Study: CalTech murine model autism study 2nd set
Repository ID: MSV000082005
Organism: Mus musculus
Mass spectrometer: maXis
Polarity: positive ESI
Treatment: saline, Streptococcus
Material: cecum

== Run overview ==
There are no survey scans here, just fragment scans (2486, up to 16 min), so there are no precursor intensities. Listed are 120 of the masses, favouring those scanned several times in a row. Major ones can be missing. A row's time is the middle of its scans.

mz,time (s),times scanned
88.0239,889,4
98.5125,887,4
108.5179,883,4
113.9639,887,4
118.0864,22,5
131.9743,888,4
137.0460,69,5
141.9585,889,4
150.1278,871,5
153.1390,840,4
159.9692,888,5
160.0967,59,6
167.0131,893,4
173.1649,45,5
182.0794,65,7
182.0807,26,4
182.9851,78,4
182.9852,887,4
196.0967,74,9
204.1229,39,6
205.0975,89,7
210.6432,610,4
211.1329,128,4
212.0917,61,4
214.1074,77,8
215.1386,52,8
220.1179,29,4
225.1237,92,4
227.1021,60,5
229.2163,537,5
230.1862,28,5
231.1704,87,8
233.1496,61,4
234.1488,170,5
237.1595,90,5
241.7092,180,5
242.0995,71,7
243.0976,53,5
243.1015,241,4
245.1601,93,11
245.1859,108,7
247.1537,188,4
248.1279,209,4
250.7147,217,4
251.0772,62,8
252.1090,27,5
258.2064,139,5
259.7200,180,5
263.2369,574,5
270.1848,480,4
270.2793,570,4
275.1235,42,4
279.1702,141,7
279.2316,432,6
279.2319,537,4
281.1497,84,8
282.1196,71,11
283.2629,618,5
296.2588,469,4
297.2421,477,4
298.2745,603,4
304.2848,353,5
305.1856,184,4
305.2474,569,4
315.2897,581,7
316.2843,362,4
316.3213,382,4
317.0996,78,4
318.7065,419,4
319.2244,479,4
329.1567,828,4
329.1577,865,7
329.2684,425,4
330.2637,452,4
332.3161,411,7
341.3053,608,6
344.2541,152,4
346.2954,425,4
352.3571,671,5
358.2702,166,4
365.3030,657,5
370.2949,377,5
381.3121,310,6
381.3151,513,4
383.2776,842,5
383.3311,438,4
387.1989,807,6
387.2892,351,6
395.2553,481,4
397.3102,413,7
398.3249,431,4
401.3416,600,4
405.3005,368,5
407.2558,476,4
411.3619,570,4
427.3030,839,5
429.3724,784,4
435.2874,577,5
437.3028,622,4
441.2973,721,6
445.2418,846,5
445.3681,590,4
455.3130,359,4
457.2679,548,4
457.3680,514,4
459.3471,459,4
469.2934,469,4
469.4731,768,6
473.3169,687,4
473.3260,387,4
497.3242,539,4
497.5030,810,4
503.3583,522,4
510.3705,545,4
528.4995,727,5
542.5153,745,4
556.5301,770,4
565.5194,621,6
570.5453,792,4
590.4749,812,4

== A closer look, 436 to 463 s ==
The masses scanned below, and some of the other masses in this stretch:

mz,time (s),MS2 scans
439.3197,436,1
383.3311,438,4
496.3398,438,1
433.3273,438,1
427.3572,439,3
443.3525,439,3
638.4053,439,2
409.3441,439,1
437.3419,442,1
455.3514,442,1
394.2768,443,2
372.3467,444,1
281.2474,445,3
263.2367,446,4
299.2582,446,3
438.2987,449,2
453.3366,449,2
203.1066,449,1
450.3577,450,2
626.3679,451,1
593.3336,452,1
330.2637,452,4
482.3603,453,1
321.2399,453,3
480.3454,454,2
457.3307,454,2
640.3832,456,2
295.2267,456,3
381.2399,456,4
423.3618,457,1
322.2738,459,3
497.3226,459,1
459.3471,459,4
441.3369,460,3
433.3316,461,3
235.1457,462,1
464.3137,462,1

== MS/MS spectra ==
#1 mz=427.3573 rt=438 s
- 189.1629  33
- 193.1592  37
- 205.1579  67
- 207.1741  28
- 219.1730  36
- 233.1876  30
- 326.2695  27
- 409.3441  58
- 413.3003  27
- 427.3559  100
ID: Ion formula C29H47O2+; adduct and structure open. Confidence 1.00. Class: Prenol lipids.
Annotated peaks:
- 427.3559 C29H47O2+ precursor
- 409.3441 C29H45O+ loss of H2O
- 219.1730 C15H23O+
- 207.1741 C14H23O+
- 205.1579 C14H21O+
- 193.1592 C13H21O+
- 189.1629 C14H21+

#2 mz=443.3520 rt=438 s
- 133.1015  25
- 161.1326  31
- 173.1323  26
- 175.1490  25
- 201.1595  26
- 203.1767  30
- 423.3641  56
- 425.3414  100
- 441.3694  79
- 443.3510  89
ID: Ion formula C29H47O3+; adduct and structure open. Confidence 0.93.
Annotated peaks:
- 443.3510 C29H47O3+ precursor
- 425.3414 C29H45O2+ loss of H2O
- 175.1490 C13H19+
- 173.1323 C13H17+
- 161.1326 C12H17+
- 133.1015 C10H13+

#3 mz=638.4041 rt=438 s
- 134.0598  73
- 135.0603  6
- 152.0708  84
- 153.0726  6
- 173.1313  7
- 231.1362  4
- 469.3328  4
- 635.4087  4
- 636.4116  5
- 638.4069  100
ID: Ion C38H56NO7+, likely [M+H]+ of C38H55NO7; structure open. Confidence 0.94. Class: Prenol lipids.
Annotated peaks:
- 638.4069 C38H56NO7+ precursor
- 469.3328 C30H45O4+
- 152.0708 C8H10NO2+
- 134.0598 C8H8NO+
Ranked candidates for C38H55NO7 [M+H]+:
- CNc1ccccc1C(=O)OC1CC2(C)C(O)CC3(C)C(C(=O)CC4C5(C)CCC(O)C(C)(CO)C5CCC43C)C2CC1(C)C=O 44%
- CNc1ccccc1C(=O)OC1CC2(C)C(O)CC3(C)C4(C)CCC5C(C)(CO)C(O)CCC5(C)C4CC4OC43C2CC1(C)C=O 18%
- not listed 38%

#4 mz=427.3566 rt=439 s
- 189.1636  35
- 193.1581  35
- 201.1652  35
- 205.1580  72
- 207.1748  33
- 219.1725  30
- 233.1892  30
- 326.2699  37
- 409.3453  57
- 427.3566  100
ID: Ion formula C29H47O2+; adduct and structure open. Confidence 0.97.
Annotated peaks:
- 427.3566 C29H47O2+ precursor
- 409.3453 C29H45O+ loss of H2O
- 233.1892 C16H25O+
- 207.1748 C14H23O+
- 205.1580 C14H21O+
- 201.1652 C15H21+
- 193.1581 C13H21O+
- 189.1636 C14H21+
Ranked candidates for C29H46O2 [M+H]+:
- CC1(C)CCC2(O)CCC3(C)C(=CCC4C5(C)CCC(=O)C(C)(C)C5CCC43C)C2C1 7%
- CC1C(=O)CCC2(C)C1CCC1(C)C2CCC2C3C4OCC3(CCC4(C)C)CCC21C 6%
- CC1(C)CCC23CCC4(C)C(CCC5C6(C)CCC(=O)C(C)(C)C6CCC54C)C2C1O3 4%
- not listed 83%

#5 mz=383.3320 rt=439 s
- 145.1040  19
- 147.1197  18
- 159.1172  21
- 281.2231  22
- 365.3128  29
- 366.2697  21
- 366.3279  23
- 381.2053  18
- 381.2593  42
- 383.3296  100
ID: Best ion formula, uncertain: C27H43O+. Much of the strong signal is not assigned to this ion.

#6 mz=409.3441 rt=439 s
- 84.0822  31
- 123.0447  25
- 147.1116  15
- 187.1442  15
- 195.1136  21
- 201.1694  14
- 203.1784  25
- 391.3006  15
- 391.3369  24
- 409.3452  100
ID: No formula scored well. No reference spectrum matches.

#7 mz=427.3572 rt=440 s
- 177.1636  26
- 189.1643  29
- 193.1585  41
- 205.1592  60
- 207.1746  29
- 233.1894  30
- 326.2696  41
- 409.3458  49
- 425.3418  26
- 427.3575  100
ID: Ion C29H47O2+, likely [M+H]+ of C29H46O2; structure open. Confidence 0.82. Class: Prenol lipids.
Annotated peaks:
- 427.3575 C29H47O2+ precursor
- 409.3458 C29H45O+ loss of H2O
- 233.1894 C16H25O+
- 207.1746 C14H23O+
- 205.1592 C14H21O+
- 193.1585 C13H21O+
- 189.1643 C14H21+
- 177.1636 C13H21+

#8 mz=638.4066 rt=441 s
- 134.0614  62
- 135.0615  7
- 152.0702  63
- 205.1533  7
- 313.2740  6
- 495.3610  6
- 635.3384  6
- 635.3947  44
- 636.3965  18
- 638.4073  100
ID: Best ion formula, uncertain: C38H56NO7+. Confidence 0.61.
Annotated peaks:
- 638.4073 C38H56NO7+ precursor
- 495.3610 C36H47O+
- 313.2740 C19H37O3+
- 152.0702 C8H10NO2+
- 134.0614 C8H8NO+
Ranked candidates for C38H55NO7 [M+H]+:
- CNc1ccccc1C(=O)OC1CC2(C)C(O)CC3(C)C4(C)CCC5C(C)(CO)C(O)CCC5(C)C4CC4OC43C2CC1(C)C=O 14%
- CNc1ccccc1C(=O)OC1CC2(C)C(O)CC3(C)C(C(=O)CC4C5(C)CCC(O)C(C)(CO)C5CCC43C)C2CC1(C)C=O 9%
- not listed 77%

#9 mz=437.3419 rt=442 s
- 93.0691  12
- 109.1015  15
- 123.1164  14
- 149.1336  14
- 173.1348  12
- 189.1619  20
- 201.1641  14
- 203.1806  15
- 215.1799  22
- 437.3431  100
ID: Ion formula C30H45O2+; adduct and structure open. Confidence 1.00.
Annotated peaks:
- 437.3431 C30H45O2+ precursor
- 215.1799 C16H23+
- 203.1806 C15H23+
- 201.1641 C15H21+
- 149.1336 C11H17+
- 123.1164 C9H15+
- 109.1015 C8H13+
- 93.0691 C7H9+

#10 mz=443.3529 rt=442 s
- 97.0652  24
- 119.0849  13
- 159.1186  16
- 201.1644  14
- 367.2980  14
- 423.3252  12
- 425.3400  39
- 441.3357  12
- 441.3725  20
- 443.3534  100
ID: Ion formula C29H47O3+; adduct and structure open. Confidence 0.97.
Annotated peaks:
- 443.3534 C29H47O3+ precursor
- 425.3400 C29H45O2+ loss of H2O
- 367.2980 C26H39O+ loss of C3H8O2
- 201.1644 C15H21+
- 119.0849 C9H11+
- 97.0652 C6H9O+

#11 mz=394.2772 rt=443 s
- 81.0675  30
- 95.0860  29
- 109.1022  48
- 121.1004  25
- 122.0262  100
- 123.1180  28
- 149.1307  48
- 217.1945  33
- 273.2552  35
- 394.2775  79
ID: Best ion formula, uncertain: C23H40NO2S+. Confidence 0.59.
Annotated peaks:
- 394.2775 C23H40NO2S+ precursor
- 217.1945 C16H25+
- 123.1180 C9H15+
- 122.0262 C3H8NO2S+
- 121.1004 C9H13+
- 109.1022 C8H13+
- 95.0860 C7H11+
Ranked candidates for C23H39NO2S [M+H]+:
- S-geranylgeranyl-cysteine, CC(C)=CCCC(C)=CCCC(C)=CCCC(C)=CCSCC(N)C(=O)O 44%
- not listed 56%

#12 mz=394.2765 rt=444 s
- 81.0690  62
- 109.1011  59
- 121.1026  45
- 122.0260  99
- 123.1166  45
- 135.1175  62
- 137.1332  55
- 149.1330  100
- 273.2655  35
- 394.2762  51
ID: Best ion formula, uncertain: C23H40NO2S+. Confidence 0.58.
Annotated peaks:
- 394.2762 C23H40NO2S+ precursor
- 149.1330 C11H17+
- 137.1332 C10H17+
- 135.1175 C10H15+
- 123.1166 C9H15+
- 122.0260 C3H8NO2S+
- 121.1026 C9H13+
- 109.1011 C8H13+
- 81.0690 C6H9+
Ranked candidates for C23H39NO2S [M+H]+:
- S-geranylgeranyl-cysteine, CC(C)=CCCC(C)=CCCC(C)=CCCC(C)=CCSCC(N)C(=O)O 44%
- not listed 56%

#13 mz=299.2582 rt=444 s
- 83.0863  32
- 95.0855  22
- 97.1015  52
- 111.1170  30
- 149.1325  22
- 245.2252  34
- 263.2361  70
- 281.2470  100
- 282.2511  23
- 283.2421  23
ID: Ion formula C18H35O3+; adduct and structure open. Confidence 1.00.
Annotated peaks:
- 281.2470 C18H33O2+ loss of H2O
- 263.2361 C18H31O+ loss of 2 H2O
- 245.2252 C18H29+ loss of 3 H2O
- 149.1325 C11H17+
- 111.1170 C8H15+
- 97.1015 C7H13+
- 95.0855 C7H11+
- 83.0863 C6H11+

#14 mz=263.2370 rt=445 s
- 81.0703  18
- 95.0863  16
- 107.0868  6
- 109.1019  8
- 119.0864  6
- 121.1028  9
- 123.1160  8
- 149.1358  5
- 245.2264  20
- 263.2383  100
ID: Ion formula C18H31O+; adduct and structure open. Confidence 1.00.
Annotated peaks:
- 263.2383 C18H31O+ precursor
- 245.2264 C18H29+ loss of H2O
- 123.1160 C9H15+
- 119.0864 C9H11+
- 109.1019 C8H13+
- 107.0868 C8H11+
- 95.0863 C7H11+
- 81.0703 C6H9+

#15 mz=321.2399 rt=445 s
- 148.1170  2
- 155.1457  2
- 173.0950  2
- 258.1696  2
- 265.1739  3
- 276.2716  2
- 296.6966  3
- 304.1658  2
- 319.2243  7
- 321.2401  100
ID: Ion formula C18H34NaO3+; adduct and structure open. This ion alone may not settle the call.

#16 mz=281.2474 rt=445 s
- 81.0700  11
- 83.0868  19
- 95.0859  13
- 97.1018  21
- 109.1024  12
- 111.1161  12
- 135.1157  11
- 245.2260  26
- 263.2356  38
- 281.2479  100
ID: Ion formula C18H33O2+; adduct and structure open. Confidence 1.00. Class: Fatty Acyls.
Annotated peaks:
- 281.2479 C18H33O2+ precursor
- 263.2356 C18H31O+ loss of H2O
- 245.2260 C18H29+ loss of 2 H2O
- 111.1161 C8H15+
- 109.1024 C8H13+
- 97.1018 C7H13+
- 95.0859 C7H11+
- 83.0868 C6H11+
- 81.0700 C6H9+

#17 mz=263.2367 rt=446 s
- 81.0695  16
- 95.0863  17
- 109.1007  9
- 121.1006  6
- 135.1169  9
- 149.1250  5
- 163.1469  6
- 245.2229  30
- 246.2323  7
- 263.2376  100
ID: Ion formula C18H31O+; adduct and structure open.

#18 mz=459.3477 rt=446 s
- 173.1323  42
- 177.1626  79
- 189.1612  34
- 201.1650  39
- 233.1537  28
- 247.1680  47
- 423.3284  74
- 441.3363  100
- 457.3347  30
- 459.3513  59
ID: Ion C29H47O4+, likely [M+H]+ of C29H46O4; structure open. Confidence 0.81. Class: Prenol lipids.
Annotated peaks:
- 459.3513 C29H47O4+ precursor
- 441.3363 C29H45O3+ loss of H2O
- 423.3284 C29H43O2+ loss of 2 H2O
- 247.1680 C16H23O2+
- 233.1537 C15H21O2+
- 201.1650 C15H21+
- 173.1323 C13H17+

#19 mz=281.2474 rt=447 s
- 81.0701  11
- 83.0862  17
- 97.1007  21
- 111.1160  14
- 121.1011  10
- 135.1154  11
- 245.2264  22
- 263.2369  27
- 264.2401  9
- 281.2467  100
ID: Ion formula C18H33O2+; adduct and structure open. Confidence 1.00. Class: Fatty Acyls.
Annotated peaks:
- 281.2467 C18H33O2+ precursor
- 263.2369 C18H31O+ loss of H2O
- 245.2264 C18H29+ loss of 2 H2O
- 121.1011 C9H13+
- 111.1160 C8H15+
- 97.1007 C7H13+
- 83.0862 C6H11+
- 81.0701 C6H9+

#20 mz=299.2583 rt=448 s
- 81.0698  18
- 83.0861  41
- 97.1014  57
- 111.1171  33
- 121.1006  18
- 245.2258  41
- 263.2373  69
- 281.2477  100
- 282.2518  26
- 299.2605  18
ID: Ion formula C18H35O3+; adduct and structure open. Confidence 1.00.
Annotated peaks:
- 299.2605 C18H35O3+ precursor
- 281.2477 C18H33O2+ loss of H2O
- 263.2373 C18H31O+ loss of 2 H2O
- 245.2258 C18H29+ loss of 3 H2O
- 121.1006 C9H13+
- 111.1171 C8H15+
- 97.1014 C7H13+
- 83.0861 C6H11+
- 81.0698 C6H9+

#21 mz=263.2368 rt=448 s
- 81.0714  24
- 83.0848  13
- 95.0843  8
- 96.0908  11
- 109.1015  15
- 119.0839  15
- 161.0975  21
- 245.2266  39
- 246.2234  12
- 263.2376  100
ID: Ion formula C18H31O+; adduct and structure open.

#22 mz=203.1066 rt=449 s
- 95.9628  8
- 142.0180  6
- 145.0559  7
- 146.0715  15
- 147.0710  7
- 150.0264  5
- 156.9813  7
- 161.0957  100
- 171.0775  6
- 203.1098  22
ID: Ion C13H15O2+, likely [M+H]+ of C13H14O2; structure open. Confidence 0.95.
Annotated peaks:
- 161.0957 C11H13O+ loss of C2H2O

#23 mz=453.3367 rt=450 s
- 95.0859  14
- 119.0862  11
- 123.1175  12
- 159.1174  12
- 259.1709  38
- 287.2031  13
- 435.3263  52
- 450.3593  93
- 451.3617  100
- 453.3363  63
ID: Best ion formula, uncertain: C30H45O3+.

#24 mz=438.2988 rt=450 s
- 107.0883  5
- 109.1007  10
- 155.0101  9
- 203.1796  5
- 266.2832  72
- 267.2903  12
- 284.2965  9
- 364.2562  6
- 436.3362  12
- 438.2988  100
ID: Ion formula C21H45NO6P+; adduct and structure open. Confidence 0.96.
Annotated peaks:
- 438.2988 C21H45NO6P+ precursor
- 284.2965 C18H38NO+
- 266.2832 C18H36N+
- 203.1796 C15H23+
- 155.0101 C3H8O5P+
- 109.1007 C8H13+

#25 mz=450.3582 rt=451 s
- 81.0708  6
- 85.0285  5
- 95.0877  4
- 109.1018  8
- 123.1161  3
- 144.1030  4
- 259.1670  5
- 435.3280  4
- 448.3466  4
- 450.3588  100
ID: Ion formula C27H48NO4+; adduct and structure open.

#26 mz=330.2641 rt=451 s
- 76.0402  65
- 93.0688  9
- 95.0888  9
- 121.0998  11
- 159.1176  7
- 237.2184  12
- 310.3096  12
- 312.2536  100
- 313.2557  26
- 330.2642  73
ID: [M+H]+ of C18H35NO4; a weak lead is 3-hydroxyhexadecanoyl glycine, CCCCCCCCCCCCCC(O)CC(=O)NCC(=O)O or something close to it. A better scan would help confirm this. Confidence 0.54.
Annotated peaks:
- 330.2642 C18H36NO4+ precursor
- 312.2536 C18H34NO3+ loss of H2O
- 159.1176 C12H15+
- 93.0688 C7H9+
- 76.0402 C2H6NO2+
Ranked candidates for C18H35NO4 [M+H]+:
- 3-hydroxyhexadecanoyl glycine, CCCCCCCCCCCCCC(O)CC(=O)NCC(=O)O 18%
- not listed 82%

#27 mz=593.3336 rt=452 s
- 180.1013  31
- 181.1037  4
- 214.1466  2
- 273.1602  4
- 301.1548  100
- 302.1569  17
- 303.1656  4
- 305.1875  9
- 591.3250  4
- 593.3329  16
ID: Ion C33H45N4O6+, likely [M+H]+ of C33H44N4O6; structure open. Confidence 0.98. Class: Tetrapyrroles and derivatives.
Annotated peaks:
- 593.3329 C33H45N4O6+ precursor
- 305.1875 C17H25N2O3+
- 303.1656 C12H23N4O5+
- 301.1548 C17H21N2O3+
- 273.1602 C16H21N2O2+
- 180.1013 C10H14NO2+
Ranked candidates for C33H44N4O6 [M+H]+:
- Urobilinogen, CCC1=C(C)C(Cc2[nH]c(Cc3[nH]c(CC4NC(=O)C(C)=C4CC)c(C)c3CCC(=O)O)c(CCC(=O)O)c2C)NC1=O 45%
- not listed 55%

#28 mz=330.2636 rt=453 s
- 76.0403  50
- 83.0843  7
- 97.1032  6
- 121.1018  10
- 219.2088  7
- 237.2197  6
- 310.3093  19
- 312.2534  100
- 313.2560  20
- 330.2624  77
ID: Ion C18H36NO4+, likely [M+H]+ of C18H35NO4; structure open. Confidence 0.94. Class: Carboxylic acids and derivatives.
Annotated peaks:
- 330.2624 C18H36NO4+ precursor
- 312.2534 C18H34NO3+ loss of H2O
- 121.1018 C9H13+
- 76.0403 C2H6NO2+

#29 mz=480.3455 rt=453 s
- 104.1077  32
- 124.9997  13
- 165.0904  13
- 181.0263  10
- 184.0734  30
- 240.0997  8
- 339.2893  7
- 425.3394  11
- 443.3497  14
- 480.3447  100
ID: Ion C24H51NO6P+, likely [M+H]+ of C24H50NO6P; structure open. Confidence 0.88. Class: Glycerophospholipids.
Annotated peaks:
- 480.3447 C24H51NO6P+ precursor
- 425.3394 C22H50O5P+ loss of C2HNO
- 339.2893 C21H39O3+
- 240.0997 C8H19NO5P+
- 184.0734 C5H15NO4P+
- 181.0263 C5H10O5P+
- 165.0904 C10H13O2+
- 124.9997 C2H6O4P+
- 104.1077 C5H14NO+

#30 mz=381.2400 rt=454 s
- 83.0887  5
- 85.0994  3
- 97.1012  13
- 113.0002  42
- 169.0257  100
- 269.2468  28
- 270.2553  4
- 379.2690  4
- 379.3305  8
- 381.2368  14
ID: Best ion formula, uncertain: C18H38O6P+. A better scan would help confirm this. Confidence 0.73.
Annotated peaks:
- 381.2368 C18H38O6P+ precursor
- 269.2468 C17H33O2+
- 169.0257 C4H10O5P+
- 113.0002 CH6O4P+
- 97.1012 C7H13+

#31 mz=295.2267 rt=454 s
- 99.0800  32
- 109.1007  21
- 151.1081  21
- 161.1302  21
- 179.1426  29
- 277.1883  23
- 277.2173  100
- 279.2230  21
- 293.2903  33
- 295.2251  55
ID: Ion formula C18H31O3+; adduct and structure open.

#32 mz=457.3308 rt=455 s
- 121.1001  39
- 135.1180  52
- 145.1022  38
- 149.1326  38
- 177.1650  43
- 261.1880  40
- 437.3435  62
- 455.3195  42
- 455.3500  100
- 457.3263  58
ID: Low-mass fragments fit 149.1326 C11H17+, 145.1022 C11H13+, 135.1180 C10H15+. No formula scored well. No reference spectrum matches.

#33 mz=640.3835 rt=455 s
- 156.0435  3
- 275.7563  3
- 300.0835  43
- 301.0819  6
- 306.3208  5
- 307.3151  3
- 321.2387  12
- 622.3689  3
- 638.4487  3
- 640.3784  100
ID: Formula candidates: C35H55NNaO8+ 0.17. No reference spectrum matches.

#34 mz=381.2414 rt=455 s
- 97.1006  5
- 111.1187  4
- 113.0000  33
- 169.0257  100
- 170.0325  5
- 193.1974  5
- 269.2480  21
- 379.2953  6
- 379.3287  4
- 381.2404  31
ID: Best ion formula, uncertain: C18H38O6P+. A better scan would help confirm this. Confidence 0.72.
Annotated peaks:
- 381.2404 C18H38O6P+ precursor
- 269.2480 C17H33O2+
- 169.0257 C4H10O5P+
- 113.0000 CH6O4P+
- 97.1006 C7H13+

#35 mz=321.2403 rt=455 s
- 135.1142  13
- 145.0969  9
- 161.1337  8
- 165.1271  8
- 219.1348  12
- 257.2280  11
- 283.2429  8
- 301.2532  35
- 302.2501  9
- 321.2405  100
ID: Best ion formula, uncertain: C18H34NaO3+. This ion alone may not settle the call.

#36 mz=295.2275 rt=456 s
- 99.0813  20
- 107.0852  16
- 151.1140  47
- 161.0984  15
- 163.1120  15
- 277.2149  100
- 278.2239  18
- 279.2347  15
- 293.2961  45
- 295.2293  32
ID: Ion formula C18H31O3+; adduct and structure open.

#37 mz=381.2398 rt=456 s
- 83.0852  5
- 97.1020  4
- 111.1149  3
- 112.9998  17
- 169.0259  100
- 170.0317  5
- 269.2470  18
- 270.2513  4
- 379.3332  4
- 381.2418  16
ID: Best ion formula, uncertain: C18H38O6P+. A better scan would help confirm this. Confidence 0.74.
Annotated peaks:
- 381.2418 C18H38O6P+ precursor
- 269.2470 C17H33O2+
- 169.0259 C4H10O5P+
- 112.9998 CH6O4P+
- 83.0852 C6H11+

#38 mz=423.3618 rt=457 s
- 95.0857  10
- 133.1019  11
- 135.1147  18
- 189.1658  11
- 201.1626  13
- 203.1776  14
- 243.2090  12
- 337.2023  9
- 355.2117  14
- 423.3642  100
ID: Ion formula C30H47O+; adduct and structure open. A better scan would help confirm this.

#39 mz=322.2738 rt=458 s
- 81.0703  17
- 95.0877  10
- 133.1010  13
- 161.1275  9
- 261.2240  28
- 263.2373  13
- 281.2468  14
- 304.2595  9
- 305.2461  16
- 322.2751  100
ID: Ion formula C20H36NO2+; adduct and structure open.

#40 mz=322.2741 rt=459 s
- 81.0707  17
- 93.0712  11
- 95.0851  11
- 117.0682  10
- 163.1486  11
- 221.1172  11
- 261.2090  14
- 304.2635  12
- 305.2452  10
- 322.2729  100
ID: Ion C20H36NO2+, likely [M+H]+ of C20H35NO2; structure open.

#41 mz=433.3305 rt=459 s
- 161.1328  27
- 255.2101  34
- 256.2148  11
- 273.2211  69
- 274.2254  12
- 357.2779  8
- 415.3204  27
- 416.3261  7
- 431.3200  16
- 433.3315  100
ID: Ion C27H45O4+, likely [M+H]+ of C27H44O4; structure open. Confidence 0.94.
Annotated peaks:
- 433.3315 C27H45O4+ precursor
- 415.3204 C27H43O3+ loss of H2O
- 357.2779 C24H37O2+ loss of C3H8O2
- 273.2211 C19H29O+
- 255.2101 C19H27+
- 161.1328 C12H17+

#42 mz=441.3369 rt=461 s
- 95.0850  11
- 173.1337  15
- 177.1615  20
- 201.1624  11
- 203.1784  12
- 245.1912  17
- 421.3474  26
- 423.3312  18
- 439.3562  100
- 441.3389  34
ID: This mass peaks at the same time as that of scan 18, and together they fit one molecule, C29H46O4, as [M+H]+ there and [M+H-H2O]+ here. The ion is then C29H45O3+.

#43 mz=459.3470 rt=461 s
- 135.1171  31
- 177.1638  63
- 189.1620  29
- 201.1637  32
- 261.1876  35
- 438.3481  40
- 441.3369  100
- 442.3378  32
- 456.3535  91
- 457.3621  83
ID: Ion formula C29H47O4+; adduct and structure open.

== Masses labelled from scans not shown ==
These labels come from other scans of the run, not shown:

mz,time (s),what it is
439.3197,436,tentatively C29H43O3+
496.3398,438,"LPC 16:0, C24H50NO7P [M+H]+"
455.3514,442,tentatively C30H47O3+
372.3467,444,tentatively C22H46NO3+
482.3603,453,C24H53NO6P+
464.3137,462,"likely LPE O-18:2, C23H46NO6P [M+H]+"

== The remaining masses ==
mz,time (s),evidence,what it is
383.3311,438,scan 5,tentatively C27H43O+ (the spectrum may be mixed)
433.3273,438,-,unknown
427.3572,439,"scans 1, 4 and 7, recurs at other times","probably C29H46O2 [M+H]+ (perhaps background, or a peak's tail)"
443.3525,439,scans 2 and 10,C29H47O3+
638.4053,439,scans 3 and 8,probably C38H55NO7 [M+H]+
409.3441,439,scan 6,unknown
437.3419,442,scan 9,C30H45O2+
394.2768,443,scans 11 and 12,tentatively C23H40NO2S+
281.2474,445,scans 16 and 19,C18H33O2+
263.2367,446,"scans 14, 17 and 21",C18H31O+
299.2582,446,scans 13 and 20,C18H35O3+
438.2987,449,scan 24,C21H45NO6P+
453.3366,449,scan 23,tentatively C30H45O3+
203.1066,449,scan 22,probably C13H14O2 [M+H]+
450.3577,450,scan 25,probably C27H48NO4+
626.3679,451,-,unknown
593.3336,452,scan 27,probably C33H44N4O6 [M+H]+
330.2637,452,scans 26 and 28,"tentatively 3-hydroxyhexadecanoyl glycine or an isomer, C18H35NO4 [M+H]+"
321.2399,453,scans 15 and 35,probably C18H34NaO3+
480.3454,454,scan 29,probably C24H50NO6P [M+H]+
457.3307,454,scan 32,unknown
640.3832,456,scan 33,unknown
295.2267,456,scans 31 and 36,probably C18H31O3+
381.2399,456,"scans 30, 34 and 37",tentatively C18H38O6P+
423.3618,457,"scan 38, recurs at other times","probably C30H47O+ (perhaps background, or a peak's tail)"
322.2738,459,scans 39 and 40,probably C20H35NO2 [M+H]+
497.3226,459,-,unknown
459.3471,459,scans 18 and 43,probably C29H46O4 [M+H]+
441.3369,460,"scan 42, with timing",probably [M+H-H2O]+ of the molecule that gives 459.3471 (C29H46O4)
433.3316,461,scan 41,probably C27H44O4 [M+H]+
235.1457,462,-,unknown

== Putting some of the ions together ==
- At 459 s, 2 masses probably come from one molecule, C29H46O4: 459.3471 [M+H]+ and 441.3369 [M+H-H2O]+.